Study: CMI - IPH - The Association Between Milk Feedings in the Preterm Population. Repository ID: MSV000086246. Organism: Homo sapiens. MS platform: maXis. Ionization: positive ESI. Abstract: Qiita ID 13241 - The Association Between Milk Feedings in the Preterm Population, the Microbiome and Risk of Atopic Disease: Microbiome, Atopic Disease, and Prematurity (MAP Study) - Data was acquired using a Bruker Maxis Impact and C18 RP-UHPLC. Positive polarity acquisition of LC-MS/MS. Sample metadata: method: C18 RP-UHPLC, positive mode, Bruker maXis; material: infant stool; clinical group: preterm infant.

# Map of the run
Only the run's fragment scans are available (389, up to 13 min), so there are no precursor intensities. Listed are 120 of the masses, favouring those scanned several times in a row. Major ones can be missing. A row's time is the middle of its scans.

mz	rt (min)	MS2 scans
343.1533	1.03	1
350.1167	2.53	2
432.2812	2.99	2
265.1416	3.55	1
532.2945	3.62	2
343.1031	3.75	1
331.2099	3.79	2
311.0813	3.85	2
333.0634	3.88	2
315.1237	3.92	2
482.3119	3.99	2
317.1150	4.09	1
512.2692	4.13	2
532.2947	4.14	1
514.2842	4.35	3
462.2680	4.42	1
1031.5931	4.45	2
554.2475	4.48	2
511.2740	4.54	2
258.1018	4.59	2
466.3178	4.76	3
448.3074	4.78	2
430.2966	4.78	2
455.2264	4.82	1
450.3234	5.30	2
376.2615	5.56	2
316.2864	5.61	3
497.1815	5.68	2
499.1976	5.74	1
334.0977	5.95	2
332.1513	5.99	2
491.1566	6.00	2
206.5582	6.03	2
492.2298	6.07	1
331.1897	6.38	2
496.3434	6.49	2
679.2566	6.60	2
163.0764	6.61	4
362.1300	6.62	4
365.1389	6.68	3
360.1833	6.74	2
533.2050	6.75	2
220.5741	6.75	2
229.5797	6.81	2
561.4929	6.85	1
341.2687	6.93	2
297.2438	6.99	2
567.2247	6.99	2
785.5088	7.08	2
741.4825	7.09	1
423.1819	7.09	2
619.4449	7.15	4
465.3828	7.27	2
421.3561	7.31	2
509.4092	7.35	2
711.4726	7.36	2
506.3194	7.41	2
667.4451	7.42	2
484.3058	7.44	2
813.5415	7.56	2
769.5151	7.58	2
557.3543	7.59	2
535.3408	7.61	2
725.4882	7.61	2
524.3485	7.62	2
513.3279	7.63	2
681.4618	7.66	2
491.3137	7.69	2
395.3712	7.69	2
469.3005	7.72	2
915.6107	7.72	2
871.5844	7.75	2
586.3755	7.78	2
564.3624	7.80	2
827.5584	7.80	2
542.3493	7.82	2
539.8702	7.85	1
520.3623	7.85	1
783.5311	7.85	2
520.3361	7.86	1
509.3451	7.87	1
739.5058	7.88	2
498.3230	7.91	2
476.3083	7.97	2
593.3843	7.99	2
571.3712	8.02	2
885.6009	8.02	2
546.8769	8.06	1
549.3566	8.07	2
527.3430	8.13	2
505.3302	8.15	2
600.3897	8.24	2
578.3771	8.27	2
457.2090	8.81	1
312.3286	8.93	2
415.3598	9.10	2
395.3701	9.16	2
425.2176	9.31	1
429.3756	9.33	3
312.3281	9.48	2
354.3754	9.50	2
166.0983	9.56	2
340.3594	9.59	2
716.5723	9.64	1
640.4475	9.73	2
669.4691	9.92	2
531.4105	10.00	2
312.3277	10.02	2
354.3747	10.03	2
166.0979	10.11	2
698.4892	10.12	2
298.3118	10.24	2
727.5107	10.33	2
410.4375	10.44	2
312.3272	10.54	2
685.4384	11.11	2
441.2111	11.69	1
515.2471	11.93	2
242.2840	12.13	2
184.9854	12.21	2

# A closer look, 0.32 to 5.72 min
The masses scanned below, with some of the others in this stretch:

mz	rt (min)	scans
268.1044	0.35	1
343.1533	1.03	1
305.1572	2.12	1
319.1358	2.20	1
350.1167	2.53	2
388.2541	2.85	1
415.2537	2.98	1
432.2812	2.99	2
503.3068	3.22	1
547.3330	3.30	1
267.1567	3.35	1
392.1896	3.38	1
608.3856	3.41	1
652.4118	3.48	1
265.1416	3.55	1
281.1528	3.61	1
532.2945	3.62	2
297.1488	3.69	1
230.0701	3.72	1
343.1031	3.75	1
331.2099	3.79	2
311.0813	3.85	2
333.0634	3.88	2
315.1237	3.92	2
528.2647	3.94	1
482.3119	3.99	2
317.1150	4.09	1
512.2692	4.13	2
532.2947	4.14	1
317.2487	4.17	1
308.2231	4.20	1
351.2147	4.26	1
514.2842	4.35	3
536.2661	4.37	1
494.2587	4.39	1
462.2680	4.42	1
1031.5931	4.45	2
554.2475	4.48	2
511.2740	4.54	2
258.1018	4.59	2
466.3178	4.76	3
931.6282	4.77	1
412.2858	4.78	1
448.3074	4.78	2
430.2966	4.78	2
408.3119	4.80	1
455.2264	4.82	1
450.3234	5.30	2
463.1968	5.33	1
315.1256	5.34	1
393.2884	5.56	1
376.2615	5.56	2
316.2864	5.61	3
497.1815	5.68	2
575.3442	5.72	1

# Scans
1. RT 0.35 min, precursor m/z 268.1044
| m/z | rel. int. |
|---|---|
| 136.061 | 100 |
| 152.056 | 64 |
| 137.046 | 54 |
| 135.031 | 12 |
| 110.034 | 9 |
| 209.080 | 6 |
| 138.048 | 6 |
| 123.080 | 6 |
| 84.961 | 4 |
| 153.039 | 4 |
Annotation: Likely Adenosine, Nc1ncnc2c1ncn2C1OC(CO)C(O)C1O or a close isomer (C10H13N5O4, [M+H]+).
Fragment ions:
135.031: C5H3N4O+
136.061: C5H6N5+
137.046: C5H5N4O+
152.056: C5H6N5O+
Possible structures for C10H13N5O4 [M+H]+ (probability):
Adenosine, Nc1ncnc2c1ncn2C1OC(CO)C(O)C1O, p=0.39
something else, p=0.61

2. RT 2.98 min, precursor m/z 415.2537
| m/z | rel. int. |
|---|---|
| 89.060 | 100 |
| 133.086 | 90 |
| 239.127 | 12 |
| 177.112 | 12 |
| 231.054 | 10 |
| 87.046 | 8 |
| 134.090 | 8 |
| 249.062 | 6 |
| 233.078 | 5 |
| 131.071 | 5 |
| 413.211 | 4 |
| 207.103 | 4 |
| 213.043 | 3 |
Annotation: Best structure, with high confidence: Nonaethylene glycol, OCCOCCOCCOCCOCCOCCOCCOCCOCCO (C18H38O10, [M+H]+). Class: Organooxygen compounds.
Fragment ions:
89.060: C4H9O2+ (*CCOCCO)
131.071: C6H11O3+
133.086: C6H13O3+ (*CCOCCOCCO)
177.112: C8H17O4+ (*CCOCCOCCOCCO)
Possible structures for C18H38O10 [M+H]+ (probability):
Nonaethylene glycol, OCCOCCOCCOCCOCCOCCOCCOCCOCCO, p=0.90
something else, p=0.10

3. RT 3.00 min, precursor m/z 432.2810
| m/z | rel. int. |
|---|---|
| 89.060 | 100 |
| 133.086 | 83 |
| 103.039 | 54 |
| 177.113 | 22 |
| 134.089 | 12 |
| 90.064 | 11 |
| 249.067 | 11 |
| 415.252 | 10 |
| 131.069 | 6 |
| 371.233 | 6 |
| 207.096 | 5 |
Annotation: Appears at about the same time as scan 2, and the two masses fit one molecule, C18H38O10, as [M+H]+ there and [M+NH4]+ here. [M+NH4]+ of C18H38O10, probably Nonaethylene glycol, OCCOCCOCCOCCOCCOCCOCCOCCOCCO. Class: Organooxygen compounds.
Fragment ions:
89.060: C4H9O2+ (*CCOCCO)
103.039: C4H7O3+
133.086: C6H13O3+ (*CCOCCOCCO)
177.113: C8H17O4+ (*CCOCCOCCOCCO)
415.252: C18H39O10+ (loss of NH3)
Possible structures for C18H38O10 [M+NH4]+ (probability):
Nonaethylene glycol, OCCOCCOCCOCCOCCOCCOCCOCCOCCO, p=0.84
something else, p=0.16

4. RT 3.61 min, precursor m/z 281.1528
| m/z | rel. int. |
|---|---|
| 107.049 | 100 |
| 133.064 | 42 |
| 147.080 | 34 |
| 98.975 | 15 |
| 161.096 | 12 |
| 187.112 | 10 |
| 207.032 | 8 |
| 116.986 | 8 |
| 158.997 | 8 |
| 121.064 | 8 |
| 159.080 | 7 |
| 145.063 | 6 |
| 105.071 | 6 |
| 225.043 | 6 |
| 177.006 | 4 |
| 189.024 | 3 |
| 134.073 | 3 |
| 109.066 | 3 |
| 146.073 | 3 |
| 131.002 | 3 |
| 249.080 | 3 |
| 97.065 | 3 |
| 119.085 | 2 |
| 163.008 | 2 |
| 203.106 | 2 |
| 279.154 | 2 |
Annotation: Composition C19H21O2+; not identified further.
Fragment ions:
107.049: C7H7O+
121.064: C8H9O+
133.064: C9H9O+
147.080: C10H11O+
159.080: C11H11O+
161.096: C11H13O+
187.112: C13H15O+ (loss of C6H6O)
Possible structures (probability):
4-[7-(4-hydroxyphenyl)hepta-1,6-dienyl]phenol, Oc1ccc(C=CCCCC=Cc2ccc(O)cc2)cc1 as [M+H]+, p=0.07
1,7-bis(4-hydroxyphenyl)-(6E)-6-hepten-3-ol, Oc1ccc(C=CCCC(O)CCc2ccc(O)cc2)cc1 as [M+H-H2O]+, p=0.05
something else, p=0.88

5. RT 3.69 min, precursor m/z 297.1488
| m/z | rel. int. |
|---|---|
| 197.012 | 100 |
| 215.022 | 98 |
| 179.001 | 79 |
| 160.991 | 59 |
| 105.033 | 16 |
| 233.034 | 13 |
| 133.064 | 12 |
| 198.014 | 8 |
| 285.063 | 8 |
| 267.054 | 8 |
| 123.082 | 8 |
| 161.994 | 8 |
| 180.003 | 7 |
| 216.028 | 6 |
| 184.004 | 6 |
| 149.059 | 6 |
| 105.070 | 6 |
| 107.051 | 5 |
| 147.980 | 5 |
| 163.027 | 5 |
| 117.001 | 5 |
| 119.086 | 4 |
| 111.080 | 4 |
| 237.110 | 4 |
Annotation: Ion formula probably C19H21O3+. This scan alone may not settle the call. Much of the strong signal is not assigned to this ion.

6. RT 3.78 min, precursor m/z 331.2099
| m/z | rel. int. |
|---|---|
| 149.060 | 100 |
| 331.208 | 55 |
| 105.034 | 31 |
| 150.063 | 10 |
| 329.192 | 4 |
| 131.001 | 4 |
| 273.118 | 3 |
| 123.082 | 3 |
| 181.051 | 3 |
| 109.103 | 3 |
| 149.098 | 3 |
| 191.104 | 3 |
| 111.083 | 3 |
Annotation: No confident formula. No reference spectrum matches.

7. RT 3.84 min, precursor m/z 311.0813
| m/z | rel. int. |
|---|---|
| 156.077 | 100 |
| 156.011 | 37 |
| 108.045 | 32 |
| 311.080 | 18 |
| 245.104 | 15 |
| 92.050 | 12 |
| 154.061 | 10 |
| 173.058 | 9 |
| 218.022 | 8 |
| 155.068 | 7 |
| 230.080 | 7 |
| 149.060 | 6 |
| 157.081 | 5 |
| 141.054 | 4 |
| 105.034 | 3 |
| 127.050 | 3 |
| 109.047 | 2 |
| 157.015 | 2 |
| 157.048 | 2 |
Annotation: [M+H]+ of C12H14N4O4S, probably Sulfadimethoxine, COc1cc(NS(=O)(=O)c2ccc(N)cc2)nc(OC)n1. Class: Benzene and substituted derivatives.
Fragment ions:
92.050: C6H6N+ (*c1ccc(N)cc1)
108.045: C6H6NO+
149.060: C9H9O2+
154.061: C6H8N3O2+ (*Nc1cc(OC)nc(OC)n1)
156.011: C6H6NO2S+ (*S(=O)(=O)c1ccc(N)cc1)
156.077: C6H10N3O2+ (*Nc1cc(OC)nc(OC)n1)
218.022: C6H8N3O4S+ (*S(=O)(=O)Nc1cc(OC)nc(OC)n1)
245.104: C12H13N4O2+ (loss of H2O2S)
311.080: precursor
Possible structures for C12H14N4O4S [M+H]+ (probability):
Sulfadimethoxine, COc1cc(NS(=O)(=O)c2ccc(N)cc2)nc(OC)n1, p=0.79
sulphamoprine, COc1cc(OC)nc(NS(=O)(=O)c2ccc(N)cc2)n1, p=0.09
Sulfadoxine, COc1ncnc(NS(=O)(=O)c2ccc(N)cc2)c1OC, p=0.05
something else, p=0.07

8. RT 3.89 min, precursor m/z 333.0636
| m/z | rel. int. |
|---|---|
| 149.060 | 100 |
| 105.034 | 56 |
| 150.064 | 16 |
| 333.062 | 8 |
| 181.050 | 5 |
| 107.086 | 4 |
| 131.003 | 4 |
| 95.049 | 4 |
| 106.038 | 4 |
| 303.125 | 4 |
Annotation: Elutes with scan 7, and together they fit one molecule, C12H14N4O4S, as [M+H]+ there and [M+Na]+ here. [M+Na]+ of C12H14N4O4S, probably Sulfadimethoxine, COc1cc(NS(=O)(=O)c2ccc(N)cc2)nc(OC)n1. Class: Benzene and substituted derivatives. Another ion of the same compound would help confirm this.
Fragment ions:
105.034: C7H5O+
107.086: C8H11+
149.060: C9H9O2+
333.062: precursor

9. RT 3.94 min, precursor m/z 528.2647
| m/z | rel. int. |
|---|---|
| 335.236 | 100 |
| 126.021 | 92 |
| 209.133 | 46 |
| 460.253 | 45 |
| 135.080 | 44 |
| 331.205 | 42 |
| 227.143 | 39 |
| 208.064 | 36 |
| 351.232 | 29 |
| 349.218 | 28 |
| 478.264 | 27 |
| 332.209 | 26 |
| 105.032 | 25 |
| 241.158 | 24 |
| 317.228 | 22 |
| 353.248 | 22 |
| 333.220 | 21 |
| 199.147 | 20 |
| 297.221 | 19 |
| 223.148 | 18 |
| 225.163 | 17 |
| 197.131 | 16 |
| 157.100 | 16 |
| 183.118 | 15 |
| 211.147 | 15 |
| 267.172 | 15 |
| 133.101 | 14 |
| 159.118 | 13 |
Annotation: Likely formula C26H41NO8S ([M+H]+, ion C26H42NO8S+). Class: Steroids and steroid derivatives.
Fragment ions:
126.021: C2H8NO3S+
133.101: C10H13+
135.080: C9H11O+
159.118: C12H15+
199.147: C15H19+
208.064: C7H14NO4S+
209.133: C16H17+
211.147: C16H19+
223.148: C17H19+
225.163: C17H21+
227.143: C16H19O+
241.158: C17H21O+
297.221: C21H29O+
317.228: C24H29+
331.205: C24H27O+
332.209: C16H30NO6+
333.220: C24H29O+
335.236: C24H31O+
349.218: C24H29O2+
351.232: C24H31O2+
353.248: C24H33O2+

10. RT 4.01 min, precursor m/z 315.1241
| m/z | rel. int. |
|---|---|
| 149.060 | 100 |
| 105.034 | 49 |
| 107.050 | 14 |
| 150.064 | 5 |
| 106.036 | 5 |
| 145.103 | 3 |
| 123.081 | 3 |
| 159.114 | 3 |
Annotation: Likely Diethylene glycol dibenzoate, O=C(OCCOCCOC(=O)c1ccccc1)c1ccccc1 or a close isomer (C18H18O5, [M+H]+).
Fragment ions:
105.034: C7H5O+
107.050: C7H7O+
149.060: C9H9O2+
Possible structures for C18H18O5 [M+H]+ (probability):
Diethylene glycol dibenzoate, O=C(OCCOCCOC(=O)c1ccccc1)c1ccccc1, p=0.41
something else, p=0.59

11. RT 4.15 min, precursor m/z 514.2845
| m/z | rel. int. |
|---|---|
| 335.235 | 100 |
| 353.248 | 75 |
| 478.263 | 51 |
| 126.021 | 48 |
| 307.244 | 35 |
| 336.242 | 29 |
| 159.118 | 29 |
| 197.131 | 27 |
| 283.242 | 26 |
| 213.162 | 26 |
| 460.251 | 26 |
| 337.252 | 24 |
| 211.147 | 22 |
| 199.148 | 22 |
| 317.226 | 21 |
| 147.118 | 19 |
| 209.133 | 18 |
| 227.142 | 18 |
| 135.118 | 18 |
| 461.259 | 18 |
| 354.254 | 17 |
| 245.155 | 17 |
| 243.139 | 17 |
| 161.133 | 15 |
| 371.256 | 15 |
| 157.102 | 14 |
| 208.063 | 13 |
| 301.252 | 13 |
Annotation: Tentatively 7-oxo-taurodeoxycholate, CC(CCC(=O)NCCS(=O)(=O)O)C1CCC2C3C(=O)CC4CC(O)CCC4(C)C3CC(O)C12C (C26H43NO7S, [M+H]+). Class: Steroids and steroid derivatives.
Fragment ions:
126.021: C2H8NO3S+
135.118: C10H15+
147.118: C11H15+
157.102: C12H13+
159.118: C12H15+
161.133: C12H17+
199.148: C15H19+
208.063: C7H14NO4S+
209.133: C16H17+
211.147: C16H19+
243.139: C16H19O2+
245.155: C16H21O2+
283.242: C21H31+
301.252: C21H33O+
317.226: C24H29+
335.235: C24H31O+
337.252: C24H33O+
353.248: C24H33O2+
460.251: C26H38NO4S+ (loss of 3 H2O)
461.259: C23H41O7S+ (loss of C3H3N)
478.263: C26H40NO5S+ (loss of 2 H2O)
Possible structures for C26H43NO7S [M+H]+ (probability):
7-oxo-taurodeoxycholate, CC(CCC(=O)NCCS(=O)(=O)O)C1CCC2C3C(=O)CC4CC(O)CCC4(C)C3CC(O)C12C, p=0.67
something else, p=0.33

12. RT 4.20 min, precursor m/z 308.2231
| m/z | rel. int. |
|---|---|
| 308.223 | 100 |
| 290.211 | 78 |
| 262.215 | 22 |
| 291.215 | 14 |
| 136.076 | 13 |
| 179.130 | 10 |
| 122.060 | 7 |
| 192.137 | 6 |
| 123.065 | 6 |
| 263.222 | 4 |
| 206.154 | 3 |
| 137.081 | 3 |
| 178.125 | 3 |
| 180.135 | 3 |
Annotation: Likely formula C18H29NO3 ([M+H]+, ion C18H30NO3+). Class: Pyridines and derivatives.
Fragment ions:
122.060: C7H8NO+
136.076: C8H10NO+
179.130: C11H17NO+•
206.154: C13H20NO+
262.215: C17H28NO+ (loss of CH2O2)
290.211: C18H28NO2+ (loss of H2O)
308.223: precursor

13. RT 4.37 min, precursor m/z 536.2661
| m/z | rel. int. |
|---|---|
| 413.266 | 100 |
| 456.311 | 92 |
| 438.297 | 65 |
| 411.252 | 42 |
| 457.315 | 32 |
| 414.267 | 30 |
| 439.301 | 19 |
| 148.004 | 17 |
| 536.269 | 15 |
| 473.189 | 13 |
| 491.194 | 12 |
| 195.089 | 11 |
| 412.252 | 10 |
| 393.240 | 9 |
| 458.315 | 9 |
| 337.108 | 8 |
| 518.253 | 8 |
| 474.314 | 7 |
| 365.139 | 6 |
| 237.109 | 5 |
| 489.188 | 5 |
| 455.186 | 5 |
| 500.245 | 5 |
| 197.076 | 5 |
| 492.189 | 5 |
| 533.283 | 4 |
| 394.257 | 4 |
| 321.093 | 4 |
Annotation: This mass peaks at the same time as that of scan 11, and together they fit one molecule, C26H43NO7S, as [M+H]+ there and [M+Na]+ here. The ion is then C26H43NNaO7S+.
Fragment ions:
148.004: C2H7NNaO3S+
195.089: C10H13NO3+•
237.109: C11H18NaO4+
321.093: C14H18NaO7+
337.108: C15H22NaO5S+
365.139: C17H26NaO5S+
413.266: C24H38NaO4+
438.297: C26H41NNaO3+ (loss of H2O4S)
456.311: C26H43NNaO4+ (loss of SO3)
518.253: C26H41NNaO6S+ (loss of H2O)
536.269: precursor

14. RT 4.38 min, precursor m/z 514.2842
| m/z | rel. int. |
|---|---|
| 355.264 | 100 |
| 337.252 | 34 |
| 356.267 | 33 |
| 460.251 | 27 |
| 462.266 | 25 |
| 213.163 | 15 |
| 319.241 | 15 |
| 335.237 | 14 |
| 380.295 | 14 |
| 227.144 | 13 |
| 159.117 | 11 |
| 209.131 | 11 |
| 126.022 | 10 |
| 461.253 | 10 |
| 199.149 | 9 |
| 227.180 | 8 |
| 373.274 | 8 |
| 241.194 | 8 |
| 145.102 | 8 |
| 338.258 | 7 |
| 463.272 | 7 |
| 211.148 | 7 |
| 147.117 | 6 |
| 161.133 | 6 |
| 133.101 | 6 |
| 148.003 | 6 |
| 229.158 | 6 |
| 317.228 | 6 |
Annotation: Likely formula C26H43NO7S ([M+H]+, ion C26H44NO7S+). Class: Steroids and steroid derivatives.
Fragment ions:
126.022: C2H8NO3S+
133.101: C10H13+
145.102: C11H13+
147.117: C11H15+
159.117: C12H15+
161.133: C12H17+
199.149: C15H19+
211.148: C16H19+
213.163: C16H21+
227.144: C16H19O+
227.180: C17H23+
229.158: C16H21O+
317.228: C24H29+
319.241: C24H31+
335.237: C24H31O+
337.252: C24H33O+
355.264: C24H35O2+
373.274: C24H37O3+
460.251: C26H38NO4S+ (loss of 3 H2O)
Possible structures for C26H43NO7S [M+H]+ (probability):
7-oxo-taurodeoxycholate, CC(CCC(=O)NCCS(=O)(=O)O)C1CCC2C3C(=O)CC4CC(O)CCC4(C)C3CC(O)C12C, p=0.09
CC(CCC(=O)NCCS(=O)(=O)O)C1CCC23C4C(CC(O)C12C)C1(C)CCC(O)CC1CC43O, p=0.03
something else, p=0.88

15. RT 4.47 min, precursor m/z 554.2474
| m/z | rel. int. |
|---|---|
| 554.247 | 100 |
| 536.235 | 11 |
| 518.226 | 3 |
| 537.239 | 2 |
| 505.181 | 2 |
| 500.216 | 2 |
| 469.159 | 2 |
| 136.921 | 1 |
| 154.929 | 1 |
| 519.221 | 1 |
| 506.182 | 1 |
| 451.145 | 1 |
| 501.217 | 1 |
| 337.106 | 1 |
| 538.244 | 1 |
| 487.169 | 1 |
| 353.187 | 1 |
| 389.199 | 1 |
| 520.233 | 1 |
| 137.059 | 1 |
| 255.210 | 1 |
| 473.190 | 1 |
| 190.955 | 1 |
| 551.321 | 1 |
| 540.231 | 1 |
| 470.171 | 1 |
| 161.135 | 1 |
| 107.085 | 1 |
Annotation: Losses from the precursor: H2O to 536.235, 2 H2O to 518.226, 3 H2O to 500.216. No confident formula. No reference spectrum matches.

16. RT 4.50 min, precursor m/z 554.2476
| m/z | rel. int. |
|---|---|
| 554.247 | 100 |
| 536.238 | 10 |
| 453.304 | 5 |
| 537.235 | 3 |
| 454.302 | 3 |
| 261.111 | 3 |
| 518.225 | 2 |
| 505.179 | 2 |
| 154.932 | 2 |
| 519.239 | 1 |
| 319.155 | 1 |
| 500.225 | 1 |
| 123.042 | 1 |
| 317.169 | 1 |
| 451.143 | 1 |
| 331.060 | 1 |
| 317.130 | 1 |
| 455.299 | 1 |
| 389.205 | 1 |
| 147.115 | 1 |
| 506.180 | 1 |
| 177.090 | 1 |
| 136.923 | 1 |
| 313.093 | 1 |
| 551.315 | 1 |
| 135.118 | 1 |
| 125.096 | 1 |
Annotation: Losses from the precursor: H2O to 536.238, 2 H2O to 518.225. Fragments with one fitting formula: 125.096 C8H13O+. No confident formula. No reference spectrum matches.

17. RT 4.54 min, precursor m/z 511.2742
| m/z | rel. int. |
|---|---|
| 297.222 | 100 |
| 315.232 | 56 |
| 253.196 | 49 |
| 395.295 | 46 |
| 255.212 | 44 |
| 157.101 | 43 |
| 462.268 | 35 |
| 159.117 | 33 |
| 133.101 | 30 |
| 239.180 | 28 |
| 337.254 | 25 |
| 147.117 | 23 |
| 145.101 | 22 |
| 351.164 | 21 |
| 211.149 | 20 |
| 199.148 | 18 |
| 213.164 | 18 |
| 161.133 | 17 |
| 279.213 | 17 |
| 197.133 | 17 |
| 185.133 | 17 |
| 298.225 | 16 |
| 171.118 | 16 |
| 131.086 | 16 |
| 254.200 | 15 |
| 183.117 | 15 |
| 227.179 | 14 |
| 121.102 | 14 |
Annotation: Likely formula C27H42O7S ([M+H]+, ion C27H43O7S+). Class: Steroids and steroid derivatives.
Fragment ions:
121.102: C9H13+
131.086: C10H11+
133.101: C10H13+
145.101: C11H13+
147.117: C11H15+
157.101: C12H13+
159.117: C12H15+
161.133: C12H17+
171.118: C13H15+
183.117: C14H15+
185.133: C14H17+
197.133: C15H17+
199.148: C15H19+
211.149: C16H19+
213.164: C16H21+
227.179: C17H23+
239.180: C18H23+
253.196: C19H25+
255.212: C19H27+
279.213: C18H31S+
297.222: C21H29O+
315.232: C21H31O2+
351.164: C19H27O4S+

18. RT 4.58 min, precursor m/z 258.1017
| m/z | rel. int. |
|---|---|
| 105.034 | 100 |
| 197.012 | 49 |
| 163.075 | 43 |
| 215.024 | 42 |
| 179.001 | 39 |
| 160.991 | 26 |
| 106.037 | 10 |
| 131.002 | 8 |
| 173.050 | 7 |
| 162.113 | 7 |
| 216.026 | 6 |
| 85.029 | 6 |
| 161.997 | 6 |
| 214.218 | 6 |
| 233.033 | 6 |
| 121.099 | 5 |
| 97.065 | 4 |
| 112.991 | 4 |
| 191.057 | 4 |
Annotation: Fragments with one fitting formula: 162.113 C7H16NO3+, 85.029 C4H5O2+. No confident formula. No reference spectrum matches.

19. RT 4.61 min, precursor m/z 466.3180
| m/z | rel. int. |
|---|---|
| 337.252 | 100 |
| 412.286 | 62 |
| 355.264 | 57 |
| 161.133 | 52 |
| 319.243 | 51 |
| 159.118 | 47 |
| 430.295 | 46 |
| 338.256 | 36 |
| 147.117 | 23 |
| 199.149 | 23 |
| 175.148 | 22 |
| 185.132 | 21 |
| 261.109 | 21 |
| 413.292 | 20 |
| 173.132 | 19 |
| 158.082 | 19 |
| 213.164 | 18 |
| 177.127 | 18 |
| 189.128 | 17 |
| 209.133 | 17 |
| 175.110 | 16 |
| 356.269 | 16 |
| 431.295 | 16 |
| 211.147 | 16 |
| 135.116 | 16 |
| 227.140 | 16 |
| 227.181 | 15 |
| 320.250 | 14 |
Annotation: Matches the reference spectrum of glycohyocholic acid. Formula C26H43NO6, ion [M+H]+, structure CC(CCC(=O)NCC(=O)O)C1CCC2C3C(O)C(O)C4CC(O)CCC4(C)C3CCC12C. Belongs to Lipids and lipid-like molecules > Steroids and steroid derivatives.
Fragment ions:
135.116: C10H15+
147.117: C11H15+
158.082: C7H12NO3+ (*C(C)CCC(=O)NCC(=O)O)
159.118: C12H15+
161.133: C12H17+
173.132: C13H17+
175.148: C13H19+
177.127: C12H17O+
185.132: C14H17+
189.128: C13H17O+
199.149: C15H19+
209.133: C16H17+
213.164: C16H21+
319.243: C24H31+
320.250: C24H32+•
337.252: C24H33O+
355.264: C24H35O2+
412.286: C26H38NO3+ (loss of 3 H2O)
430.295: C26H40NO4+ (loss of 2 H2O)

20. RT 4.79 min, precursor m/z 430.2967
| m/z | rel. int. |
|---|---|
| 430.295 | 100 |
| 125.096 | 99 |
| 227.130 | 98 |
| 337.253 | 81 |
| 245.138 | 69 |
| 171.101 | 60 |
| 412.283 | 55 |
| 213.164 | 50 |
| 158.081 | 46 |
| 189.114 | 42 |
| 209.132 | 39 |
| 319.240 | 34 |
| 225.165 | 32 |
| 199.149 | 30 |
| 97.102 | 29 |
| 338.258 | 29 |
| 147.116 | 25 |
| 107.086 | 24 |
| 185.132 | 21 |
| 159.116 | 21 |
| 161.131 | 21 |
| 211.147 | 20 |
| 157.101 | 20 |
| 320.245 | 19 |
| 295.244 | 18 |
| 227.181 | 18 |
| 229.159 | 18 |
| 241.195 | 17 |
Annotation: Comes out with scan 19, and the two masses fit one molecule, C26H43NO6, as [M+H]+ there and [M+H-2H2O]+ here. That would make the ion C26H40NO4+.
Fragment ions:
97.102: C7H13+
107.086: C8H11+
125.096: C8H13O+
147.116: C11H15+
157.101: C12H13+
158.081: C7H12NO3+
171.101: C9H15O3+
185.132: C14H17+
189.114: C12H15NO+•
199.149: C15H19+
209.132: C16H17+
211.147: C16H19+
213.164: C16H21+
225.165: C17H21+
227.130: C15H17NO+•
229.159: C16H21O+
241.195: C18H25+
295.244: C22H31+
319.240: C24H31+
337.253: C24H33O+ (loss of C2H7NO3)
412.283: C26H38NO3+ (loss of H2O)
430.295: precursor

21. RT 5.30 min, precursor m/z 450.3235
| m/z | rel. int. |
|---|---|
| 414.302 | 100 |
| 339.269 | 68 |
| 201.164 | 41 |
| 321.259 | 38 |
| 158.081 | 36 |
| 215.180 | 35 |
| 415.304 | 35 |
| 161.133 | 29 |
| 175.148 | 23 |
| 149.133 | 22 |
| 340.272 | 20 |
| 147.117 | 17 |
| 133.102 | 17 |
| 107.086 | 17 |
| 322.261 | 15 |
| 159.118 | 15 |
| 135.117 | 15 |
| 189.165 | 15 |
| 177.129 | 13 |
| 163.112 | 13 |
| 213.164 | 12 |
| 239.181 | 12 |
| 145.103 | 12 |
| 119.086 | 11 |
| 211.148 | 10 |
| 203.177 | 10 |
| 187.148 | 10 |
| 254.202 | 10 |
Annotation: [M+H]+ of C26H43NO5, probably Glycoursodeoxycholic acid, CC(CCC(=O)NCC(=O)O)C1CCC2C3C(O)CC4CC(O)CCC4(C)C3CCC12C. Class: Steroids and steroid derivatives.
Fragment ions:
107.086: C8H11+
119.086: C9H11+
133.102: C10H13+
135.117: C10H15+
147.117: C11H15+
149.133: C11H17+
158.081: C7H12NO3+ (*C(C)CCC(=O)NCC(=O)O)
159.118: C12H15+
161.133: C12H17+
163.112: C11H15O+
175.148: C13H19+
187.148: C14H19+
201.164: C15H21+
211.148: C16H19+
213.164: C16H21+
215.180: C16H23+
239.181: C18H23+
254.202: C19H26+•
321.259: C24H33+
339.269: C24H35O+
414.302: C26H40NO3+ (loss of 2 H2O)
Possible structures for C26H43NO5 [M+H]+ (probability):
Glycoursodeoxycholic acid, CC(CCC(=O)NCC(=O)O)C1CCC2C3C(O)CC4CC(O)CCC4(C)C3CCC12C, p=0.84
glycodeoxycholic acid, CC(CCC(=O)NCC(=O)O)C1CCC2C3CCC4CC(O)CCC4(C)C3CC(O)C12C, p=0.03
something else, p=0.13

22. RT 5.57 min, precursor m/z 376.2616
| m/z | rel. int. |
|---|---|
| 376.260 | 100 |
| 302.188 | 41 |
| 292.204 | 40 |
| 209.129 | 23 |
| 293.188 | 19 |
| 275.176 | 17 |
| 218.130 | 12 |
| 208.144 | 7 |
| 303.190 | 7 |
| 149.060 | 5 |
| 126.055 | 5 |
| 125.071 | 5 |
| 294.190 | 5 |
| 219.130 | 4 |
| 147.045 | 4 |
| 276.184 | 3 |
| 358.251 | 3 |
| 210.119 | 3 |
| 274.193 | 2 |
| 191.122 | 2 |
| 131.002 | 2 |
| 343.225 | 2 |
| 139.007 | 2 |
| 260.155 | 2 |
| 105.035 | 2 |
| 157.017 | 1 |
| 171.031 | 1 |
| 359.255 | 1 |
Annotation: Tentatively CC(C)(C)C(=O)Nc1cc(NC(=O)C(C)(C)C)cc(NC(=O)C(C)(C)C)c1 (C21H33N3O3, [M+H]+). Class: Benzene and substituted derivatives.
Fragment ions:
125.071: C6H9N2O+
126.055: C6H8NO2+
147.045: C9H7O2+
149.060: C9H9O2+
208.144: C11H18N3O+
209.129: C11H17N2O2+
275.176: C16H23N2O2+
293.188: C16H25N2O3+ (loss of C5H9N)
376.260: precursor
Possible structures for C21H33N3O3 [M+H]+ (probability):
CC(C)(C)C(=O)Nc1cc(NC(=O)C(C)(C)C)cc(NC(=O)C(C)(C)C)c1, p=0.70
something else, p=0.30

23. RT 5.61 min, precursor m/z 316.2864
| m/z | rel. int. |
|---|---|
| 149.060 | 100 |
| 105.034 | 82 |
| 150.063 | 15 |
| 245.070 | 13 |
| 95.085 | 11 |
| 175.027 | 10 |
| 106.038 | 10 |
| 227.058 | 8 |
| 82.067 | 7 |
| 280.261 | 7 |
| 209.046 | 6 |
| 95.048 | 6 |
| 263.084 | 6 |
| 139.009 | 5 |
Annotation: Ion formula probably C18H38NO3+. This spectrum alone may not be enough to confirm it.

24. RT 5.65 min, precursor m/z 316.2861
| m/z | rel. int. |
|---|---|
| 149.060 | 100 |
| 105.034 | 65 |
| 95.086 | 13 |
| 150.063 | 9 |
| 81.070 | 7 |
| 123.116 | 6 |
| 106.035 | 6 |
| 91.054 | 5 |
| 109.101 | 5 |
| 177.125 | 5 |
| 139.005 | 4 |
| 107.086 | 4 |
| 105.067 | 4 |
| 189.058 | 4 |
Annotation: Ion formula probably C18H38NO3+.

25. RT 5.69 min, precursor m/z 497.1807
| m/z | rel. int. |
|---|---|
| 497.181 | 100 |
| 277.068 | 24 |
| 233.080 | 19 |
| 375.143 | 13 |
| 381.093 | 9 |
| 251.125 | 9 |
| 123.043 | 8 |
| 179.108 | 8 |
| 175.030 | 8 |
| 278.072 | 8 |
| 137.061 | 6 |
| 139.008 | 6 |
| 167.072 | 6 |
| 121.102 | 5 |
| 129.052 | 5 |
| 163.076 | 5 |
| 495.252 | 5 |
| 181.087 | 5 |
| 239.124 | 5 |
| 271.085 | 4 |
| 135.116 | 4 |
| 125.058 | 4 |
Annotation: Likely formula C25H30O9 ([M+Na]+, ion C25H30NaO9+). Class: Benzene and substituted derivatives. This scan alone may not settle the call.
Fragment ions:
121.102: C9H13+
125.058: C5H10NaO2+
129.052: C4H10NaO3+
137.061: C8H9O2+
163.076: C10H11O2+
179.108: C11H15O2+
181.087: C10H13O3+
251.125: C12H20NaO4+
277.068: C12H14NaO6+
381.093: C19H18NaO7+
497.181: precursor

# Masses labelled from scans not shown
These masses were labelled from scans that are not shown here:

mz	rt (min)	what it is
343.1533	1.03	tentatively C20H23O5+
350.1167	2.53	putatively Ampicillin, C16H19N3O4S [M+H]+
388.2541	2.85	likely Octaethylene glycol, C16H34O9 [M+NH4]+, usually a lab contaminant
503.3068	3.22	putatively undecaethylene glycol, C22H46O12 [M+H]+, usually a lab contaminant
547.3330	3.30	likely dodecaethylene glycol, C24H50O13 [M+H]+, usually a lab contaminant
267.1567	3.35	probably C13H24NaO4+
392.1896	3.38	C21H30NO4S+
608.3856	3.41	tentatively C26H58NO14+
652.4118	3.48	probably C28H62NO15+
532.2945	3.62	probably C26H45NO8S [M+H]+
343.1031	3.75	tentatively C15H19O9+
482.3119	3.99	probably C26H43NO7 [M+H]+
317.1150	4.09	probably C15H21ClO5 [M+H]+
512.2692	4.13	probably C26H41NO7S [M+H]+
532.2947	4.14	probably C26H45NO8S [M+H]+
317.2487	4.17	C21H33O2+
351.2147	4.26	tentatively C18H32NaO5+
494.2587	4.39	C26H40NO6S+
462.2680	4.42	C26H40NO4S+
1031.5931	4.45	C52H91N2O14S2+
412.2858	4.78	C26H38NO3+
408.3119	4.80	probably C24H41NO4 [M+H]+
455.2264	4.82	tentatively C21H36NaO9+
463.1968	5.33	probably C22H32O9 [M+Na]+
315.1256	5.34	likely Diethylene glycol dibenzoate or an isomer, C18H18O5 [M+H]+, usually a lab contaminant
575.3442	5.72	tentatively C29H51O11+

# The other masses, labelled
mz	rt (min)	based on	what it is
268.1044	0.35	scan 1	likely Adenosine or an isomer, C10H13N5O4 [M+H]+
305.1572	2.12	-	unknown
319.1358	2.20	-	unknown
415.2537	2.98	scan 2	Nonaethylene glycol, C18H38O10 [M+H]+, usually a lab contaminant
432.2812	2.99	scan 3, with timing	probably [M+NH4]+ of the molecule that gives 415.2537 (Nonaethylene glycol), usually a lab contaminant
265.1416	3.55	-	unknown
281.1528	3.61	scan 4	C19H21O2+
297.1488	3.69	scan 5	tentatively C19H21O3+ (the spectrum may be mixed)
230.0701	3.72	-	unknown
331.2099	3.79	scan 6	unknown
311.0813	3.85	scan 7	likely Sulfadimethoxine, C12H14N4O4S [M+H]+, often an added standard
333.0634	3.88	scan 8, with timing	probably [M+Na]+ of the molecule that gives 311.0813 (likely Sulfadimethoxine), often an added standard
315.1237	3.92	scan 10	likely Diethylene glycol dibenzoate or an isomer, C18H18O5 [M+H]+, usually a lab contaminant
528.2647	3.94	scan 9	probably C26H41NO8S [M+H]+
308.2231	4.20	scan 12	probably C18H29NO3 [M+H]+
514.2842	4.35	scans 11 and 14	tentatively 7-oxo-taurodeoxycholate, C26H43NO7S [M+H]+
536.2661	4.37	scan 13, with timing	probably [M+Na]+ of the molecule that gives 514.2842 (tentatively 7-oxo-taurodeoxycholate)
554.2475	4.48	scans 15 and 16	unknown
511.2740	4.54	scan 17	probably C27H42O7S [M+H]+
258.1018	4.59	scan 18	unknown
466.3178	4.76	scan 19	putatively glycohyocholic acid, C26H43NO6 [M+H]+
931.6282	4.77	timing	probably [2M+H]+ of the molecule that gives 466.3178 (putatively glycohyocholic acid)
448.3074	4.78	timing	probably [M+H-H2O]+ of the molecule that gives 466.3178 (putatively glycohyocholic acid)
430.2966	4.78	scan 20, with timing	probably [M+H-2H2O]+ of the molecule that gives 466.3178 (putatively glycohyocholic acid)
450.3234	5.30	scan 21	likely Glycoursodeoxycholic acid, C26H43NO5 [M+H]+
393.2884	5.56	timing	probably [M+NH4]+ of the molecule that gives 376.2615 (C21H33N3O3), usually a lab contaminant
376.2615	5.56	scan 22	tentatively CC(C)(C)C(=O)Nc1cc(NC(=O)C(C)(C)C)cc(NC(=O)C(C)(C)C)c1, C21H33N3O3 [M+H]+, usually a lab contaminant
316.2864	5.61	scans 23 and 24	tentatively C18H38NO3+
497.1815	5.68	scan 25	probably C25H30O9 [M+Na]+

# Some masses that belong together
- At 2.98 min, 2 masses probably come from one molecule, Nonaethylene glycol (C18H38O10), usually a lab contaminant: 415.2537 [M+H]+ and 432.2812 [M+NH4]+.
- At 3.85 min, 2 masses probably come from one molecule, likely Sulfadimethoxine (C12H14N4O4S), often an added standard: 311.0813 [M+H]+ and 333.0634 [M+Na]+.
- At 4.35 min, 2 masses probably come from one molecule, tentatively 7-oxo-taurodeoxycholate (C26H43NO7S): 514.2842 [M+H]+ and 536.2661 [M+Na]+.
- At 4.76 min, 4 masses probably come from one molecule, putatively glycohyocholic acid (C26H43NO6): 466.3178 [M+H]+, 448.3074 [M+H-H2O]+, 430.2966 [M+H-2H2O]+ and 931.6282 [2M+H]+.
- At 5.56 min, 2 masses probably come from one molecule, tentatively CC(C)(C)C(=O)Nc1cc(NC(=O)C(C)(C)C)cc(NC(=O)C(C)(C)C)c1 (C21H33N3O3), usually a lab contaminant: 376.2615 [M+H]+ and 393.2884 [M+NH4]+.